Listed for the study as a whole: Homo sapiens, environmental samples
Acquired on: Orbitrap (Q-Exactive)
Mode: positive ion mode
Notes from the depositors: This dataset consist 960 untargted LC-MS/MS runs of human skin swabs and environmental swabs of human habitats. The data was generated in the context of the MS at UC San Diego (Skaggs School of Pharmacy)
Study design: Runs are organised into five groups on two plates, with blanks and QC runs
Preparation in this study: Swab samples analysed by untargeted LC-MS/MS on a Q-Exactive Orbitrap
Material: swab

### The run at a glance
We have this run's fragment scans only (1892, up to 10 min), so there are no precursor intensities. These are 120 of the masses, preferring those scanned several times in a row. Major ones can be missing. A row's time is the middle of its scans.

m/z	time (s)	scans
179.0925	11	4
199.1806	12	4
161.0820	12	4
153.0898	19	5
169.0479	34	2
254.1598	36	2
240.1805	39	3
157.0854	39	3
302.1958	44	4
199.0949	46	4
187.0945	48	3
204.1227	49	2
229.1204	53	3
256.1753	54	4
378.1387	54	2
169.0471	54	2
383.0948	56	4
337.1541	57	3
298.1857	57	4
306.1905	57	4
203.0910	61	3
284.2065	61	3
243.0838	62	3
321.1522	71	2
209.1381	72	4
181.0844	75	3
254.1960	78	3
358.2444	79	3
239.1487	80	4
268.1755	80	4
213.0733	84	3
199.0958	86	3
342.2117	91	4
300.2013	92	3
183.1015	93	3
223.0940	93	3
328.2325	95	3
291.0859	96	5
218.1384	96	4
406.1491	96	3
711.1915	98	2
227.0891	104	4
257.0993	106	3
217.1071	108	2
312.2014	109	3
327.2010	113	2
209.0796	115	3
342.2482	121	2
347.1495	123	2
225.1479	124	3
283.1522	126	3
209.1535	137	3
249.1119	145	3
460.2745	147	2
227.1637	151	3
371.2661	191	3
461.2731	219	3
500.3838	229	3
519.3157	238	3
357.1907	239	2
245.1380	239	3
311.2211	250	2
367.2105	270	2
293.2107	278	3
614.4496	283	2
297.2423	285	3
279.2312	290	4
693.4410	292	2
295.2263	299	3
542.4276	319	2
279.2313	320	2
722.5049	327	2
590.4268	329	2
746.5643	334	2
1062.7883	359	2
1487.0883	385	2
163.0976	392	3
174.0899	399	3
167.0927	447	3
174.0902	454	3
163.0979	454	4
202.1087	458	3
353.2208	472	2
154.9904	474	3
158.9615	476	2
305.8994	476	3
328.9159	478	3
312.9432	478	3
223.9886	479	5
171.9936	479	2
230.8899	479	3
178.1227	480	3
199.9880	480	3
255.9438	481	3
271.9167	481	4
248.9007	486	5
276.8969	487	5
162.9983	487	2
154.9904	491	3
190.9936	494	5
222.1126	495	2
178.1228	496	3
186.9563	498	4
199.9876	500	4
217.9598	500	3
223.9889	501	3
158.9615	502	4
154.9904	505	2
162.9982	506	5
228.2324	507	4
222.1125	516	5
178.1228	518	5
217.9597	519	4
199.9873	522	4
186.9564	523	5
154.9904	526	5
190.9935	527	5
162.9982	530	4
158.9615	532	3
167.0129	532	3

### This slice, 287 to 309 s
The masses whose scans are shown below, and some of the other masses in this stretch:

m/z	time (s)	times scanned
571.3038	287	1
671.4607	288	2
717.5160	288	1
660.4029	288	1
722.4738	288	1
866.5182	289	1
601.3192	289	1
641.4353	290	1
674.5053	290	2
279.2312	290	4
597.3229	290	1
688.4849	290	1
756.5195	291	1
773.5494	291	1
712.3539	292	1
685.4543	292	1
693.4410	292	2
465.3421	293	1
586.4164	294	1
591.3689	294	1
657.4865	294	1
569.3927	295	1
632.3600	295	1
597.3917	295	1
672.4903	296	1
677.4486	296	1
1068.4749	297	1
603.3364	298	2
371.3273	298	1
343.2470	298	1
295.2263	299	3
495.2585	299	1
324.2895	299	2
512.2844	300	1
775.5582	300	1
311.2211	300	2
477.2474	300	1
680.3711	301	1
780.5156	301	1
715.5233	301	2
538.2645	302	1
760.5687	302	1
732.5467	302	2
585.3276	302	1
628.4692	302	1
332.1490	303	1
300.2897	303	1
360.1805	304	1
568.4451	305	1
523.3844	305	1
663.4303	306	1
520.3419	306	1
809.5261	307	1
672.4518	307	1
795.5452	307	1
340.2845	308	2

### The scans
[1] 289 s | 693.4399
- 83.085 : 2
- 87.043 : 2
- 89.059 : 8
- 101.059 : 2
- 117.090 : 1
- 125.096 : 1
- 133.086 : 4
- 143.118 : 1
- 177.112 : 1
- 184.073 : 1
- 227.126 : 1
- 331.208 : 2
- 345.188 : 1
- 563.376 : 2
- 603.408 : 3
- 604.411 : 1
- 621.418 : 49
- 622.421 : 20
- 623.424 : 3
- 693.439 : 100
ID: Ion C33H66NaO13+, likely [M+Na]+ of C33H66O13; structure open. This ion alone may not settle the call.
Peaks:
  m/z 87.043 C4H7O2+
  m/z 89.059 C4H9O2+
  m/z 621.418 C30H62NaO11+ (C3H4O2 lost)
  m/z 693.439 C33H66NaO13+ (precursor)

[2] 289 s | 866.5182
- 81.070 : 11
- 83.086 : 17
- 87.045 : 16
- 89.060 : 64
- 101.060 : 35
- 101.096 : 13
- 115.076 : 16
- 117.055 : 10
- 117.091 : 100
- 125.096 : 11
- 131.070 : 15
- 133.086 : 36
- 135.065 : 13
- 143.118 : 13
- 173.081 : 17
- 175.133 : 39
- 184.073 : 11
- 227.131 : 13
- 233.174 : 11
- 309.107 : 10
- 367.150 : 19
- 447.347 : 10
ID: Low-mass fragments fit 125.096 C8H13O+, 117.091 C6H13O2+, 117.055 C5H9O3+, 115.076 C6H11O2+, 101.096 C6H13O+, 101.060 C5H9O2+, 89.060 C4H9O2+, 87.045 C4H7O2+, 83.086 C6H11+, 81.070 C6H9+. Often a marker: 89.060 (polyethylene glycol unit); isomers are possible. No formula scored well. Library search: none.

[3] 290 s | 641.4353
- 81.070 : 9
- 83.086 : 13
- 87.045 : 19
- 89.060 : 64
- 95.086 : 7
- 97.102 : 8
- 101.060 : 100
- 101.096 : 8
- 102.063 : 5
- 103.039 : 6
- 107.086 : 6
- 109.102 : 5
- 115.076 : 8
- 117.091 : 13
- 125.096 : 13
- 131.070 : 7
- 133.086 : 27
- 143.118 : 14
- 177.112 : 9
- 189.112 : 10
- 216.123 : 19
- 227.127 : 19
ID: Low-mass fragments fit 131.070 C6H11O3+, 125.096 C8H13O+, 117.091 C6H13O2+, 115.076 C6H11O2+, 109.102 C8H13+, 107.086 C8H11+, 103.039 C4H7O3+, 101.096 C6H13O+, 101.060 C5H9O2+, 97.102 C7H13+, 95.086 C7H11+, 89.060 C4H9O2+, 87.045 C4H7O2+, 83.086 C6H11+, 81.070 C6H9+. Often a marker: 89.060 (polyethylene glycol unit); isomers are possible. Ranked ion formulas (unconfirmed): C34H61N2O9+, score 0.12. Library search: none.

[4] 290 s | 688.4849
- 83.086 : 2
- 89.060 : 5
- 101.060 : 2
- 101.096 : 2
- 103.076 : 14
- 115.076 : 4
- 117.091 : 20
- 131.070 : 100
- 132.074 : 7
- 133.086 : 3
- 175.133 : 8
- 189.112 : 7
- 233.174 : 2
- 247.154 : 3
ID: Elutes with scan 1, and the two masses fit one molecule, C33H66O13, as [M+Na]+ there and [M+NH4]+ here. The ion is then C33H70NO13+.
Peaks:
  m/z 89.060 C4H9O2+
  m/z 103.076 C5H11O2+
  m/z 117.091 C6H13O2+
  m/z 131.070 C6H11O3+
  m/z 175.133 C9H19O3+
  m/z 189.112 C9H17O4+
Chance of each structure for C33H66O13 [M+NH4]+:
  CC(O)COC(C)COC(C)COC(C)COC(C)COC(C)COC(C)COC(C)COC(C)COC(C)COC(C)C(=O)O (in silico): 0.12
  CC(O)COC(C)COC(C)COC(C)COC(C)COC(C)COC(C)COC(C)COC(C)COC(C)COCCC(=O)O: 0.06
  none of these: 0.82

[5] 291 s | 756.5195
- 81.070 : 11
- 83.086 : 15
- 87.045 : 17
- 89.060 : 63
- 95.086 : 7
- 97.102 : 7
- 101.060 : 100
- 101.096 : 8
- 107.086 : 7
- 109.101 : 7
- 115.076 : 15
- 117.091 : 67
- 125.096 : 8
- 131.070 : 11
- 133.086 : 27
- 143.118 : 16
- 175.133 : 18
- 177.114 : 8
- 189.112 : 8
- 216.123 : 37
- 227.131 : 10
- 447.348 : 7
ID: Low-mass fragments fit 131.070 C6H11O3+, 125.096 C8H13O+, 117.091 C6H13O2+, 115.076 C6H11O2+, 109.101 C8H13+, 107.086 C8H11+, 101.096 C6H13O+, 101.060 C5H9O2+, 97.102 C7H13+, 95.086 C7H11+, 89.060 C4H9O2+, 87.045 C4H7O2+, 83.086 C6H11+, 81.070 C6H9+. Often a marker: 89.060 (polyethylene glycol unit); isomers are possible. No formula scored well. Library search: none.

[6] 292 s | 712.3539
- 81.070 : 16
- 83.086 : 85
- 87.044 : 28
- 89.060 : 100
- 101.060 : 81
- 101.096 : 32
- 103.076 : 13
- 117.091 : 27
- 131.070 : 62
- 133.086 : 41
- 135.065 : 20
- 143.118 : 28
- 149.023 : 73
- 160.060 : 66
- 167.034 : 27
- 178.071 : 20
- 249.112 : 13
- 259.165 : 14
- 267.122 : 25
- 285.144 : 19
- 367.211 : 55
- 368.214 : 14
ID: Low-mass fragments fit 117.091 C6H13O2+, 103.076 C5H11O2+, 101.096 C6H13O+, 101.060 C5H9O2+, 89.060 C4H9O2+, 87.044 C4H7O2+, 83.086 C6H11+, 81.070 C6H9+. Often a marker: 89.060 (polyethylene glycol unit); isomers are possible. No formula scored well. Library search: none.

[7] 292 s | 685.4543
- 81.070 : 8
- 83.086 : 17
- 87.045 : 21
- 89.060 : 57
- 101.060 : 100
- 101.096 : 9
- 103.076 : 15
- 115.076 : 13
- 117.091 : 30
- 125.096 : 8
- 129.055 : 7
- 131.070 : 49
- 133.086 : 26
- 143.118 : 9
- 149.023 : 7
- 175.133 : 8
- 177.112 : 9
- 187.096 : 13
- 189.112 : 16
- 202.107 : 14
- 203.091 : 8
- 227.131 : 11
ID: Low-mass fragments fit 129.055 C6H9O3+, 117.091 C6H13O2+, 115.076 C6H11O2+, 103.076 C5H11O2+, 101.096 C6H13O+, 101.060 C5H9O2+, 89.060 C4H9O2+, 87.045 C4H7O2+, 83.086 C6H11+, 81.070 C6H9+. Often a marker: 89.060 (polyethylene glycol unit); isomers are possible. Ranked ion formulas (unconfirmed): C36H66N2O8P+, score 0.13. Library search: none.

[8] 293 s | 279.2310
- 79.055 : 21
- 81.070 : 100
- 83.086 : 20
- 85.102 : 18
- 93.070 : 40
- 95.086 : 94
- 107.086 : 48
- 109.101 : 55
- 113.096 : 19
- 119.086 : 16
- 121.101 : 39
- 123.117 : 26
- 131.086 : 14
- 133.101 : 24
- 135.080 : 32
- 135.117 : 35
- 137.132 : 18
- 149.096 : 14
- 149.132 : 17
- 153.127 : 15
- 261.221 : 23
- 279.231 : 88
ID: The ion is C18H31O2+. Class: Fatty Acyls.
Peaks:
  m/z 79.055 C6H7+
  m/z 81.070 C6H9+
  m/z 83.086 C6H11+
  m/z 85.102 C6H13+
  m/z 93.070 C7H9+
  m/z 95.086 C7H11+
  m/z 107.086 C8H11+
  m/z 109.101 C8H13+
  m/z 113.096 C7H13O+
  m/z 119.086 C9H11+
  m/z 121.101 C9H13+
  m/z 123.117 C9H15+
  m/z 131.086 C10H11+
  m/z 135.080 C9H11O+
  m/z 135.117 C10H15+
  m/z 137.132 C10H17+
  m/z 149.096 C10H13O+
  m/z 149.132 C11H17+
  m/z 153.127 C10H17O+
  m/z 261.221 C18H29O+ (H2O lost)
  m/z 279.231 C18H31O2+ (precursor)

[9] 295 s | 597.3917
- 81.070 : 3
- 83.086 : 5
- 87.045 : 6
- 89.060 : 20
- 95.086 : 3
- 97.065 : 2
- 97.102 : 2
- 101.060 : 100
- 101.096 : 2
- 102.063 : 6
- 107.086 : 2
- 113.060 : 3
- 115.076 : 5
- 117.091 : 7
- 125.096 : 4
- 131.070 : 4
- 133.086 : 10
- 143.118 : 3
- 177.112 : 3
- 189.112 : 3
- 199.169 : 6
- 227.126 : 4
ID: Low-mass fragments fit 117.091 C6H13O2+, 101.060 C5H9O2+, 89.060 C4H9O2+, 87.045 C4H7O2+, 83.086 C6H11+. Often a marker: 89.060 (polyethylene glycol unit); isomers are possible. No formula scored well. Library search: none.

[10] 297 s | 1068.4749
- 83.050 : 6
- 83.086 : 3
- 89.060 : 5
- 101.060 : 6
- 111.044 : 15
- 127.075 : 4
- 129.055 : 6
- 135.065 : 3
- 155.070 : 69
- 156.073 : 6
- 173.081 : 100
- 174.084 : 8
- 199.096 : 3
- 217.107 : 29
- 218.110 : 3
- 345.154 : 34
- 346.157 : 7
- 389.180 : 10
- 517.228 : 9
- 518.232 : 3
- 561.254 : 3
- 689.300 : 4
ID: Low-mass fragments fit 111.044 C6H7O2+, 101.060 C5H9O2+, 83.050 C5H7O+. No formula scored well. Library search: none.

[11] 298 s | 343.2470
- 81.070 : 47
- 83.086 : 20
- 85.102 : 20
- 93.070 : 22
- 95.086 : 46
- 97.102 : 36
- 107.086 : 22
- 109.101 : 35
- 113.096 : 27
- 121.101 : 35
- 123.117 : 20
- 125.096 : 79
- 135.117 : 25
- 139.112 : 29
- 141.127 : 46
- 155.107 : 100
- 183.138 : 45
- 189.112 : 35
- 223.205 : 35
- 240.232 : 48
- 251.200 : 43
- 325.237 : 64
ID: Ion C19H35O5+, likely [M+H]+ of C19H34O5; structure open.
Peaks:
  m/z 81.070 C6H9+
  m/z 83.086 C6H11+
  m/z 85.102 C6H13+
  m/z 93.070 C7H9+
  m/z 95.086 C7H11+
  m/z 97.102 C7H13+
  m/z 107.086 C8H11+
  m/z 109.101 C8H13+
  m/z 113.096 C7H13O+
  m/z 121.101 C9H13+
  m/z 123.117 C9H15+
  m/z 125.096 C8H13O+
  m/z 135.117 C10H15+
  m/z 139.112 C9H15O+
  m/z 141.127 C9H17O+
  m/z 155.107 C9H15O2+
  m/z 183.138 C11H19O2+
  m/z 189.112 C9H17O4+
  m/z 223.205 C15H27O+
  m/z 251.200 C16H27O2+ (C3H8O3 lost)
  m/z 325.237 C19H33O4+ (H2O lost)

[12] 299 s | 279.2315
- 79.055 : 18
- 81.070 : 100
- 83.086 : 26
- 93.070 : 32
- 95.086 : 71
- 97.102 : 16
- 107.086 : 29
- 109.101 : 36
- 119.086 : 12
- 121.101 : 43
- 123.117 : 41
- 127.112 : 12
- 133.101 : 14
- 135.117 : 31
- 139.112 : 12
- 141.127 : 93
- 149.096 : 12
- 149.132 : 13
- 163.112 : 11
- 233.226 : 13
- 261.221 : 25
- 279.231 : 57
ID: The ion is C18H31O2+.
Peaks:
  m/z 79.055 C6H7+
  m/z 81.070 C6H9+
  m/z 83.086 C6H11+
  m/z 93.070 C7H9+
  m/z 95.086 C7H11+
  m/z 97.102 C7H13+
  m/z 107.086 C8H11+
  m/z 109.101 C8H13+
  m/z 119.086 C9H11+
  m/z 121.101 C9H13+
  m/z 123.117 C9H15+
  m/z 127.112 C8H15O+
  m/z 135.117 C10H15+
  m/z 139.112 C9H15O+
  m/z 141.127 C9H17O+
  m/z 149.096 C10H13O+
  m/z 149.132 C11H17+
  m/z 163.112 C11H15O+
  m/z 233.226 C17H29+ (CH2O2 lost)
  m/z 261.221 C18H29O+ (H2O lost)
  m/z 279.231 C18H31O2+ (precursor)

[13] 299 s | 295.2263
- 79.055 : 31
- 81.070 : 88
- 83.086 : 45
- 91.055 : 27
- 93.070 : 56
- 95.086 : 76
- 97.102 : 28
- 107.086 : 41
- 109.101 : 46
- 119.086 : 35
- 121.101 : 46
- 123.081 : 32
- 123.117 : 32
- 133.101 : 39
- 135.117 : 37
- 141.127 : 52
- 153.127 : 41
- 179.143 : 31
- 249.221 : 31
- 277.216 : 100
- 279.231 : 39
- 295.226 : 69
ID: The ion is C18H31O3+.
Peaks:
  m/z 79.055 C6H7+
  m/z 81.070 C6H9+
  m/z 83.086 C6H11+
  m/z 91.055 C7H7+
  m/z 93.070 C7H9+
  m/z 95.086 C7H11+
  m/z 97.102 C7H13+
  m/z 107.086 C8H11+
  m/z 109.101 C8H13+
  m/z 119.086 C9H11+
  m/z 121.101 C9H13+
  m/z 123.081 C8H11O+
  m/z 123.117 C9H15+
  m/z 135.117 C10H15+
  m/z 141.127 C9H17O+
  m/z 153.127 C10H17O+
  m/z 179.143 C12H19O+
  m/z 249.221 C17H29O+ (CH2O2 lost)
  m/z 277.216 C18H29O2+ (H2O lost)
  m/z 295.226 C18H31O3+ (precursor)

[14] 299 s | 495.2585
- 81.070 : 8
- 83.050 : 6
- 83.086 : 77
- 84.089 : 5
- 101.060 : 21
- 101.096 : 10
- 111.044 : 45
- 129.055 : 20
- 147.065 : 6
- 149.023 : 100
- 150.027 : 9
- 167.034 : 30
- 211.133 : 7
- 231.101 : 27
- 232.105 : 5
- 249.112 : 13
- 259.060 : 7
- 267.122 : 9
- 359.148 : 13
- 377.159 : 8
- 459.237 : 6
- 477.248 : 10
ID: The ion is C26H39O9+.
Peaks:
  m/z 81.070 C6H9+
  m/z 83.050 C5H7O+
  m/z 83.086 C6H11+
  m/z 101.060 C5H9O2+
  m/z 101.096 C6H13O+
  m/z 111.044 C6H7O2+
  m/z 129.055 C6H9O3+
  m/z 147.065 C6H11O4+
  m/z 149.023 C8H5O3+
  m/z 167.034 C8H7O4+
  m/z 211.133 C12H19O3+
  m/z 231.101 C14H15O3+
  m/z 249.112 C14H17O4+
  m/z 259.060 C14H11O5+
  m/z 267.122 C14H19O5+
  m/z 377.159 C20H25O7+
  m/z 459.237 C26H35O7+ (2 H2O lost)
  m/z 477.248 C26H37O8+ (H2O lost)

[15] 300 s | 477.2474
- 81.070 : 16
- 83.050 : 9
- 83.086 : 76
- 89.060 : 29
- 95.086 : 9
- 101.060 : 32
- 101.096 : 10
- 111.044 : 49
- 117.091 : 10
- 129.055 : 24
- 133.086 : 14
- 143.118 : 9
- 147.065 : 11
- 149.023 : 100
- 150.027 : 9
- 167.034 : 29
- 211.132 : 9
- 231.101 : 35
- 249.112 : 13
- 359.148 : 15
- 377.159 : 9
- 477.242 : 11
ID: The ion is C26H37O8+. This ion alone may not settle the call.
Peaks:
  m/z 81.070 C6H9+
  m/z 83.050 C5H7O+
  m/z 83.086 C6H11+
  m/z 89.060 C4H9O2+
  m/z 95.086 C7H11+
  m/z 101.060 C5H9O2+
  m/z 101.096 C6H13O+
  m/z 111.044 C6H7O2+
  m/z 117.091 C6H13O2+
  m/z 129.055 C6H9O3+
  m/z 147.065 C6H11O4+
  m/z 149.023 C8H5O3+
  m/z 167.034 C8H7O4+
  m/z 211.132 C12H19O3+
  m/z 231.101 C14H15O3+
  m/z 249.112 C14H17O4+
  m/z 359.148 C20H23O6+
  m/z 377.159 C20H25O7+

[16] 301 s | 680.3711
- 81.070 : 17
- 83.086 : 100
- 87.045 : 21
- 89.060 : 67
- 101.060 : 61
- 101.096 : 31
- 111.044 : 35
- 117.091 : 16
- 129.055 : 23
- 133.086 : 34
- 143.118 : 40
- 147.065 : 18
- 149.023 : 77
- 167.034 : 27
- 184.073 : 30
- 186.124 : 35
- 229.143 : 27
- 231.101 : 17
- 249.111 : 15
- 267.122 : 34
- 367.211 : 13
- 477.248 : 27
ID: Low-mass fragments fit 117.091 C6H13O2+, 111.044 C6H7O2+, 101.096 C6H13O+, 101.060 C5H9O2+, 89.060 C4H9O2+, 87.045 C4H7O2+, 83.086 C6H11+, 81.070 C6H9+. Often a marker: 89.060 (polyethylene glycol unit); isomers are possible. No formula scored well. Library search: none.

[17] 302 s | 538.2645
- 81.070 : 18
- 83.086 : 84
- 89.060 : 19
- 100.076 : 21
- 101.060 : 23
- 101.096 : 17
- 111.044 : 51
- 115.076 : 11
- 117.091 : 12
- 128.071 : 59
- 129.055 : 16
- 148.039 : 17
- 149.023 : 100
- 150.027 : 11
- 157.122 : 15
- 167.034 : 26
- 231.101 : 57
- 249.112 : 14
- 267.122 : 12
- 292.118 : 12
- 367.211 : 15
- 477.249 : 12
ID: Formula only (level 4): ion C27H40NO10+; adduct uncertain.
Peaks:
  m/z 81.070 C6H9+
  m/z 83.086 C6H11+
  m/z 89.060 C4H9O2+
  m/z 100.076 C5H10NO+
  m/z 101.060 C5H9O2+
  m/z 101.096 C6H13O+
  m/z 111.044 C6H7O2+
  m/z 115.076 C6H11O2+
  m/z 117.091 C6H13O2+
  m/z 128.071 C6H10NO2+
  m/z 129.055 C6H9O3+
  m/z 148.039 C8H6NO2+
  m/z 149.023 C8H5O3+
  m/z 157.122 C9H17O2+
  m/z 167.034 C8H7O4+
  m/z 231.101 C14H15O3+
  m/z 249.112 C14H17O4+
  m/z 267.122 C14H19O5+
  m/z 292.118 C15H18NO5+
  m/z 367.211 C20H31O6+
  m/z 477.249 C26H37O8+ (CH3NO2 lost)

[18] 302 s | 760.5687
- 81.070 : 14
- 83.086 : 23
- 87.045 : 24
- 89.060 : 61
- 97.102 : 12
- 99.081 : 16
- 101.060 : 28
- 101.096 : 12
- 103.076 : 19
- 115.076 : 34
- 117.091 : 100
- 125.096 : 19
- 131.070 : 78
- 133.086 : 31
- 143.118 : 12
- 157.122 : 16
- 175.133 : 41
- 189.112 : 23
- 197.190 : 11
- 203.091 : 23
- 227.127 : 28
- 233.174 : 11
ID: Low-mass fragments fit 125.096 C8H13O+, 117.091 C6H13O2+, 115.076 C6H11O2+, 103.076 C5H11O2+, 101.096 C6H13O+, 101.060 C5H9O2+, 99.081 C6H11O+, 97.102 C7H13+, 89.060 C4H9O2+, 87.045 C4H7O2+, 83.086 C6H11+, 81.070 C6H9+. Often a marker: 89.060 (polyethylene glycol unit); isomers are possible. No formula scored well. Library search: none.

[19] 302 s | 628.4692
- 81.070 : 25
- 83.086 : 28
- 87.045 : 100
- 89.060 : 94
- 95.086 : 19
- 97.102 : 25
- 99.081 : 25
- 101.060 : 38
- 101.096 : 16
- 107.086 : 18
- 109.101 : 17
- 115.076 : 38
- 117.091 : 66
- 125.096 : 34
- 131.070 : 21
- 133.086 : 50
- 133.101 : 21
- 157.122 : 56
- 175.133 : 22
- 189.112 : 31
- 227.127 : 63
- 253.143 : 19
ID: Low-mass fragments fit 131.070 C6H11O3+, 125.096 C8H13O+, 117.091 C6H13O2+, 115.076 C6H11O2+, 109.101 C8H13+, 107.086 C8H11+, 101.096 C6H13O+, 101.060 C5H9O2+, 99.081 C6H11O+, 97.102 C7H13+, 95.086 C7H11+, 89.060 C4H9O2+, 87.045 C4H7O2+, 83.086 C6H11+, 81.070 C6H9+. Often a marker: 89.060 (polyethylene glycol unit); isomers are possible. No formula scored well. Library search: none.

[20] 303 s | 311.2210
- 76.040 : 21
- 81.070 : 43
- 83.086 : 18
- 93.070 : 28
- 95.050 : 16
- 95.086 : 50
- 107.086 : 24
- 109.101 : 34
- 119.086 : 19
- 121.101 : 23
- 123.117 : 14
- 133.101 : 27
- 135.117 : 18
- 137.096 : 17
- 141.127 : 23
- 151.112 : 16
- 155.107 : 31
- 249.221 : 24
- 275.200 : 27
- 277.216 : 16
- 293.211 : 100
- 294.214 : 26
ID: The ion is C18H31O4+. Class: Fatty Acyls.
Peaks:
  m/z 81.070 C6H9+
  m/z 83.086 C6H11+
  m/z 93.070 C7H9+
  m/z 95.050 C6H7O+
  m/z 95.086 C7H11+
  m/z 107.086 C8H11+
  m/z 109.101 C8H13+
  m/z 119.086 C9H11+
  m/z 121.101 C9H13+
  m/z 123.117 C9H15+
  m/z 135.117 C10H15+
  m/z 137.096 C9H13O+
  m/z 141.127 C9H17O+
  m/z 151.112 C10H15O+
  m/z 155.107 C9H15O2+
  m/z 249.221 C17H29O+ (CH2O3 lost)
  m/z 275.200 C18H27O2+ (2 H2O lost)
  m/z 293.211 C18H29O3+ (H2O lost)

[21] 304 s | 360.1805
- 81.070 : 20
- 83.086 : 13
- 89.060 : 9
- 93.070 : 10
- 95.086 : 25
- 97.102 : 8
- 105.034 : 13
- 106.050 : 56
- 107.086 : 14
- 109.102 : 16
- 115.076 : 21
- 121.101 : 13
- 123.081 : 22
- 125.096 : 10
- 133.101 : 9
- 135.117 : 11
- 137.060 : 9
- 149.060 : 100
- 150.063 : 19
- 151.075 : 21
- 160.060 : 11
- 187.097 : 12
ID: The ion is C20H26NO5+.
Peaks:
  m/z 81.070 C6H9+
  m/z 83.086 C6H11+
  m/z 93.070 C7H9+
  m/z 95.086 C7H11+
  m/z 97.102 C7H13+
  m/z 105.034 C7H5O+
  m/z 107.086 C8H11+
  m/z 109.102 C8H13+
  m/z 115.076 C6H11O2+
  m/z 121.101 C9H13+
  m/z 123.081 C8H11O+
  m/z 125.096 C8H13O+
  m/z 135.117 C10H15+
  m/z 137.060 C8H9O2+
  m/z 149.060 C9H9O2+
  m/z 151.075 C9H11O2+
  m/z 160.060 C6H10NO4+
  m/z 187.097 C9H15O4+

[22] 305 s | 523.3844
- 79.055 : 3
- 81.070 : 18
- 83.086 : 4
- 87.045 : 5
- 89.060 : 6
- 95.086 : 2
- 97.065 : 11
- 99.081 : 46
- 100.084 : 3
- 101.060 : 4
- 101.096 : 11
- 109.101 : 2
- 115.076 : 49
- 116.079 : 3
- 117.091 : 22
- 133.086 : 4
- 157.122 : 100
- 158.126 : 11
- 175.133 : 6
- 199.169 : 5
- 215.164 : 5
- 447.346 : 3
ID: The ion is C27H55O9+. This ion alone may not settle the call.
Peaks:
  m/z 81.070 C6H9+
  m/z 87.045 C4H7O2+
  m/z 89.060 C4H9O2+
  m/z 97.065 C6H9O+
  m/z 99.081 C6H11O+
  m/z 101.060 C5H9O2+
  m/z 101.096 C6H13O+
  m/z 115.076 C6H11O2+
  m/z 117.091 C6H13O2+
  m/z 157.122 C9H17O2+
  m/z 175.133 C9H19O3+
  m/z 199.169 C12H23O2+
  m/z 215.164 C12H23O3+

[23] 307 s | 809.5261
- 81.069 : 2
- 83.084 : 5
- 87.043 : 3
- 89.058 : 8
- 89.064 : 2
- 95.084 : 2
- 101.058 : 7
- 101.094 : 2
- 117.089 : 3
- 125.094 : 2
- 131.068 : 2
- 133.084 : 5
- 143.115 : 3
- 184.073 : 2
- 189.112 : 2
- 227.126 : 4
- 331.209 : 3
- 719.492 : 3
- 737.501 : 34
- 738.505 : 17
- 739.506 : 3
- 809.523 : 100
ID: Ion formula probably C39H78NaO15+. This ion alone may not settle the call.

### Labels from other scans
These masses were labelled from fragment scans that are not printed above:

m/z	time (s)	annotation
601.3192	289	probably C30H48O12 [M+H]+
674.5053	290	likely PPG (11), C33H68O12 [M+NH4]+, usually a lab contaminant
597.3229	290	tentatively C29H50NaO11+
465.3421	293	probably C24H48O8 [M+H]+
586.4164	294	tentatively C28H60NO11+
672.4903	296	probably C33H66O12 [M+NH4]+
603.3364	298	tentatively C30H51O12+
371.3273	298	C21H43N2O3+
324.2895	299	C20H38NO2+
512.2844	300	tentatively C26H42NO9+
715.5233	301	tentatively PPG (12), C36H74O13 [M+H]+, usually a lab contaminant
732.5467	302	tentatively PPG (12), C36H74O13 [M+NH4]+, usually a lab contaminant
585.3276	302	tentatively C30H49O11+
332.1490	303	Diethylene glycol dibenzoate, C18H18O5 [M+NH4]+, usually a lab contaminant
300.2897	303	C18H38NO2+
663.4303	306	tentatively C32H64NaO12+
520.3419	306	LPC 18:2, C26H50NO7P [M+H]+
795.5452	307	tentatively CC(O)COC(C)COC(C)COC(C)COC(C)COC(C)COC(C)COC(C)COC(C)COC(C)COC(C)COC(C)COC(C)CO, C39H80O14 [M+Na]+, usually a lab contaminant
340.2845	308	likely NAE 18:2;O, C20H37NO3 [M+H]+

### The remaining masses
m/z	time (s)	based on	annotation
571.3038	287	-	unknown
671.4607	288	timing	probably [M+H]+ of the molecule that gives 688.4849 (C33H66O13)
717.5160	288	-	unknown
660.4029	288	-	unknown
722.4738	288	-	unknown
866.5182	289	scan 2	unknown
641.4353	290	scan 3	unknown
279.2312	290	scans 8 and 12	C18H31O2+
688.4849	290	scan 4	probably C33H66O13 [M+NH4]+
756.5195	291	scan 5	unknown
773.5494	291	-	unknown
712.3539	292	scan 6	unknown
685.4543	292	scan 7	unknown
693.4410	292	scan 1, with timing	probably [M+Na]+ of the molecule that gives 688.4849 (C33H66O13)
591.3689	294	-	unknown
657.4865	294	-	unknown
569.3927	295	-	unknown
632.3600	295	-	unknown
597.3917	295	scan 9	unknown
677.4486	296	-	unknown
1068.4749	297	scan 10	unknown
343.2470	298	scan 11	probably C19H34O5 [M+H]+
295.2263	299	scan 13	C18H31O3+
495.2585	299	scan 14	C26H39O9+
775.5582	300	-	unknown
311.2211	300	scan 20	C18H31O4+
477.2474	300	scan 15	probably C26H37O8+
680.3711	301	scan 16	unknown
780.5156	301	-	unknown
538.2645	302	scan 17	C27H40NO10+
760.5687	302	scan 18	unknown
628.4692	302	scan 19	unknown
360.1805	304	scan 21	C20H26NO5+
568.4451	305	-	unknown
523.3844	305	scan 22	probably C27H55O9+
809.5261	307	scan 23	tentatively C39H78NaO15+
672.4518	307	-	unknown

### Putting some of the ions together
- At 290 s, 3 masses probably come from one molecule, C33H66O13: 688.4849 [M+NH4]+, 671.4607 [M+H]+ and 693.4410 [M+Na]+.